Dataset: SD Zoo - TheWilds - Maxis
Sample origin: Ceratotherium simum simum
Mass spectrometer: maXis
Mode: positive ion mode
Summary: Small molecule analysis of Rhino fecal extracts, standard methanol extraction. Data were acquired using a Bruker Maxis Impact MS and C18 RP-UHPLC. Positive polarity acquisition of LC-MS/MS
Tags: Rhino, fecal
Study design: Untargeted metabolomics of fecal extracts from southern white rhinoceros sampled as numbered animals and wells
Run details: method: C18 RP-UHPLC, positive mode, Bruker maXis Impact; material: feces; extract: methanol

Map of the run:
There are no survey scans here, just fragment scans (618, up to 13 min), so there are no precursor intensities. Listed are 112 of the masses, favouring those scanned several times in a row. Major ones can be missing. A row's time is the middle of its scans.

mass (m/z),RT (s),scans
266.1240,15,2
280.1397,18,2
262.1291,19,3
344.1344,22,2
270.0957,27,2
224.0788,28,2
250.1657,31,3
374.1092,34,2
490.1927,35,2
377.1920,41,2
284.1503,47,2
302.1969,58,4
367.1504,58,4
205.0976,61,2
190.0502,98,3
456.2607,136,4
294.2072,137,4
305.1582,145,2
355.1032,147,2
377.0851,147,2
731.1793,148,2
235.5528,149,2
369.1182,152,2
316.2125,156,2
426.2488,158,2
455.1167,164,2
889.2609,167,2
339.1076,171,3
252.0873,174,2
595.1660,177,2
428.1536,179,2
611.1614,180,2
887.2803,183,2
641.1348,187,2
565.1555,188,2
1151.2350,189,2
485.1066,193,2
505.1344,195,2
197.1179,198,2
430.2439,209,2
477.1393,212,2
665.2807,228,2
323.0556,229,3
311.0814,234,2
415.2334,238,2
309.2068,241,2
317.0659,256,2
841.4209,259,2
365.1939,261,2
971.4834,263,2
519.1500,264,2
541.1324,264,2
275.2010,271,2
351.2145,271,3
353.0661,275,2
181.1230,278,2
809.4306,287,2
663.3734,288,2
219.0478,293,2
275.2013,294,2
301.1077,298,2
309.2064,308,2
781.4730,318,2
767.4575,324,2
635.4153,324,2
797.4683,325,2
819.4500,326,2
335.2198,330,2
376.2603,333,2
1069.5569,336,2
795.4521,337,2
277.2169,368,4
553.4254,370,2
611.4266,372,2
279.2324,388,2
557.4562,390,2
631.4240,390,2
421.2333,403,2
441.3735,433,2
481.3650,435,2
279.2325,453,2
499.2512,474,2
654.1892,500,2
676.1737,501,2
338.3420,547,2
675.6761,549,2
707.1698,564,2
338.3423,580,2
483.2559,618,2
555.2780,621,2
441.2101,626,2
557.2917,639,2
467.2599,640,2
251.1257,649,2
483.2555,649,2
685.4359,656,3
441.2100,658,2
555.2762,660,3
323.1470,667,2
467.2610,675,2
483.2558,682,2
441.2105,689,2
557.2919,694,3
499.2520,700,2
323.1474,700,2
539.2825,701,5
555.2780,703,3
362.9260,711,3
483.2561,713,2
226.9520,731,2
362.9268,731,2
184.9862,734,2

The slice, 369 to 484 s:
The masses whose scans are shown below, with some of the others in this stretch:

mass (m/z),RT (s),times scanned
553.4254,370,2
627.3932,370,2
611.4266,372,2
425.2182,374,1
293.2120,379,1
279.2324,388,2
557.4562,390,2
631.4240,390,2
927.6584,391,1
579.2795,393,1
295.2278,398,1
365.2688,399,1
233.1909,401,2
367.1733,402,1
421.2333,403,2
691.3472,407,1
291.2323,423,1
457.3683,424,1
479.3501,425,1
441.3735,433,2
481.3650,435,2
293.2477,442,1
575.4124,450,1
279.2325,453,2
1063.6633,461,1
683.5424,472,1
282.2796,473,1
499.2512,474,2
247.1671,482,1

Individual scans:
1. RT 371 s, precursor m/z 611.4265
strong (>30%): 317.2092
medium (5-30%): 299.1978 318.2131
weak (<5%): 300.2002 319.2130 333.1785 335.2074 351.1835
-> Ion formula probably C36H60NaO6+. Confidence 0.72.
Peaks: 317.2092 C18H30NaO3+

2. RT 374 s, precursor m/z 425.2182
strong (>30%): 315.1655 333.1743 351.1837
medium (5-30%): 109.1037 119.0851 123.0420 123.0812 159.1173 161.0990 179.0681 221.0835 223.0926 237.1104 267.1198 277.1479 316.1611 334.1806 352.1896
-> Low-mass fragments fit 159.1173 C12H15+, 123.0812 C8H11O+.

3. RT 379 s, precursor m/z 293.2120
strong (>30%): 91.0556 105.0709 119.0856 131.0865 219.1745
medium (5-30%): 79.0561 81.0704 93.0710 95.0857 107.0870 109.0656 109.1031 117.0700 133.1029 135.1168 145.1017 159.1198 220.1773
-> Composition C18H29O3+; not identified further. Confidence 1.00.
Peaks: 145.1017 C11H13+; 135.1168 C10H15+; 133.1029 C10H13+; 131.0865 C10H11+; 119.0856 C9H11+; 117.0700 C9H9+; 109.0656 C7H9O+; 107.0870 C8H11+; 105.0709 C8H9+; 95.0857 C7H11+; 93.0710 C7H9+; 91.0556 C7H7+; 81.0704 C6H9+

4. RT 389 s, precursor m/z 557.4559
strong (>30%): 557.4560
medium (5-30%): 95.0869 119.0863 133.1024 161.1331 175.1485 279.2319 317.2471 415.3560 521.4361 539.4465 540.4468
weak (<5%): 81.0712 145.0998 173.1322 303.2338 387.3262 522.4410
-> Mass differences fit H2O to 539.4465, 2 H2O to 521.4361. Low-mass fragments fit 161.1331 C12H17+, 133.1024 C10H13+, 119.0863 C9H11+, 95.0869 C7H11+, 81.0712 C6H9+.

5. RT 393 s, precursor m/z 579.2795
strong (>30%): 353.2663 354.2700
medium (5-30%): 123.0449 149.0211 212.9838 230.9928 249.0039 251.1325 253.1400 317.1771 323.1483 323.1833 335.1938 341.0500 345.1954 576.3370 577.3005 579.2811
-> Ion formula probably C25H48NaO11S+. A better scan would help confirm this.

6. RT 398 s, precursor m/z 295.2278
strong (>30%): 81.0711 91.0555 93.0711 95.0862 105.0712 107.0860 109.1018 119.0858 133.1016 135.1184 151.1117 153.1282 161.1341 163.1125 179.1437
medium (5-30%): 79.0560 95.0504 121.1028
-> Ion C18H31O3+, likely [M+H]+ of C18H30O3; structure open. Confidence 0.90.
Peaks: 179.1437 C12H19O+; 163.1125 C11H15O+; 161.1341 C12H17+; 153.1282 C10H17O+; 135.1184 C10H15+; 133.1016 C10H13+; 121.1028 C9H13+; 119.0858 C9H11+; 109.1018 C8H13+; 107.0860 C8H11+; 105.0712 C8H9+; 95.0862 C7H11+; 95.0504 C6H7O+; 93.0711 C7H9+; 91.0555 C7H7+; 81.0711 C6H9+

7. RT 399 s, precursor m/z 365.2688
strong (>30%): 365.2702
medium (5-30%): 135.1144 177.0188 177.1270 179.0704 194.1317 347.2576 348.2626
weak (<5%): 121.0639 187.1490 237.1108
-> Ion formula probably C22H37O4+.

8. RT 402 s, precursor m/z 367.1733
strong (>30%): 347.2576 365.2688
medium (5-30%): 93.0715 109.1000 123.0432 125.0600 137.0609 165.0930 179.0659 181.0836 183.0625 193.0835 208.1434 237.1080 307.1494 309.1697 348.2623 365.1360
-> Ion formula probably C17H28NaO7+. The call may need more than this one scan. Some main peaks are unassigned, so the spectrum may be mixed.

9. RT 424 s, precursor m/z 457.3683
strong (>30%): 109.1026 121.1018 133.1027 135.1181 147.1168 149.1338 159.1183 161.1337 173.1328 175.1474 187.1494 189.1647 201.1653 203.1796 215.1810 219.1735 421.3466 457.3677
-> Ion C30H49O3+, likely [M+H]+ of C30H48O3; structure open. Confidence 0.79.
Peaks: 457.3677 C30H49O3+ precursor; 215.1810 C16H23+; 201.1653 C15H21+; 189.1647 C14H21+; 187.1494 C14H19+; 173.1328 C13H17+; 161.1337 C12H17+; 159.1183 C12H15+; 149.1338 C11H17+; 147.1168 C11H15+; 135.1181 C10H15+; 133.1027 C10H13+; 121.1018 C9H13+; 109.1026 C8H13+

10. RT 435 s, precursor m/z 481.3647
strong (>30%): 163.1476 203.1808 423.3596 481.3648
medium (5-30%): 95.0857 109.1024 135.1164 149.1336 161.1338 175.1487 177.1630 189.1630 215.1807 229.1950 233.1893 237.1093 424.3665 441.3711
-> Low-mass fragments fit 161.1338 C12H17+, 149.1336 C11H17+, 109.1024 C8H13+, 95.0857 C7H11+.

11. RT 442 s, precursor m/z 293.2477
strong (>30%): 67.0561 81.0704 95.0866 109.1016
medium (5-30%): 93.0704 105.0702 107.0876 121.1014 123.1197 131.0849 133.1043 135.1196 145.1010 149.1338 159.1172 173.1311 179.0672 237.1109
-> A weak lead: FA 18:3 methyl ester, C19H32O2, [M+H]+. Confidence 0.56.
Peaks: 159.1172 C12H15+; 149.1338 C11H17+; 121.1014 C9H13+; 109.1016 C8H13+; 105.0702 C8H9+; 95.0866 C7H11+; 93.0704 C7H9+; 81.0704 C6H9+

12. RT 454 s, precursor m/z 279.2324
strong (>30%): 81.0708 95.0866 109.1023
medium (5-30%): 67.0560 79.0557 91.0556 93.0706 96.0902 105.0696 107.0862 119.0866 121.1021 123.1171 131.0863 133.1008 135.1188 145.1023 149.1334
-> Likely the lipid FA 18:3 (C18H30O2, [M+H]+). Confidence 0.81.
Peaks: 149.1334 C11H17+; 145.1023 C11H13+; 131.0863 C10H11+; 123.1171 C9H15+; 121.1021 C9H13+; 119.0866 C9H11+; 109.1023 C8H13+; 107.0862 C8H11+; 105.0696 C8H9+; 95.0866 C7H11+; 93.0706 C7H9+; 91.0556 C7H7+; 81.0708 C6H9+; 79.0557 C6H7+

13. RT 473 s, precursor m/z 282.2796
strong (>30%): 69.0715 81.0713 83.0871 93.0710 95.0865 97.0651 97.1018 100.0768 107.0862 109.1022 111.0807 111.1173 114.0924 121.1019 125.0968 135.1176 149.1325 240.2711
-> Ion C18H36NO+, likely [M+H]+ of C18H35NO; structure open. Confidence 0.81. Class: Fatty Acyls.
Peaks: 240.2711 C16H34N+ (C2H2O lost); 149.1325 C11H17+; 135.1176 C10H15+; 125.0968 C8H13O+; 121.1019 C9H13+; 114.0924 C6H12NO+; 111.1173 C8H15+; 111.0807 C7H11O+; 109.1022 C8H13+; 107.0862 C8H11+; 100.0768 C5H10NO+; 97.1018 C7H13+; 97.0651 C6H9O+; 95.0865 C7H11+; 93.0710 C7H9+; 81.0713 C6H9+

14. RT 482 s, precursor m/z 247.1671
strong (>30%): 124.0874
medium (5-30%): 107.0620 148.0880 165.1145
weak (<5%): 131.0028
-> Ion formula probably C12H19N6+. Confidence 0.74.
Peaks: 165.1145 C8H13N4+ (C4H6N2 lost); 148.0880 C8H10N3+ (C4H9N3 lost); 124.0874 C6H10N3+; 107.0620 C6H7N2+

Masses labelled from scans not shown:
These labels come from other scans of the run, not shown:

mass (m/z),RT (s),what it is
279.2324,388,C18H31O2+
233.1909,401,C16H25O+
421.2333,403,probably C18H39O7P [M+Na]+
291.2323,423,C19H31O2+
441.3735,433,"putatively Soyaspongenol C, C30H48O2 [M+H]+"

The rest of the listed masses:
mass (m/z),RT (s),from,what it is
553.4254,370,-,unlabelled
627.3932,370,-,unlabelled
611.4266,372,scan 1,tentatively C36H60NaO6+
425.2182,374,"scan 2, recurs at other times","unlabelled (perhaps background, or a peak's tail)"
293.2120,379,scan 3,C18H29O3+
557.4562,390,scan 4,unlabelled
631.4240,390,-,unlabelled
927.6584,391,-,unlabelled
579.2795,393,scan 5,tentatively C25H48NaO11S+
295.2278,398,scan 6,probably C18H30O3 [M+H]+
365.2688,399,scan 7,tentatively C22H37O4+
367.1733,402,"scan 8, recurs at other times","tentatively C17H28NaO7+ (the spectrum may be mixed) (perhaps background, or a peak's tail)"
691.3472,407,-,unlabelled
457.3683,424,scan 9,probably C30H48O3 [M+H]+
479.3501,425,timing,probably [M+Na]+ of the molecule that gives 457.3683 (C30H48O3)
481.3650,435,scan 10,unlabelled
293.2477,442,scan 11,"tentatively FA 18:3 methyl ester, C19H32O2 [M+H]+"
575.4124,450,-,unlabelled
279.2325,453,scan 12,"likely FA 18:3, C18H30O2 [M+H]+"
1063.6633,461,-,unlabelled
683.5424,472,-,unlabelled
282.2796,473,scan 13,probably C18H35NO [M+H]+
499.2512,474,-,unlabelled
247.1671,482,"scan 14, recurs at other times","tentatively C12H19N6+ (perhaps background, or a peak's tail)"

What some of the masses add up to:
- At 424 s, 2 masses probably come from one molecule, C30H48O3: 457.3683 [M+H]+ and 479.3501 [M+Na]+.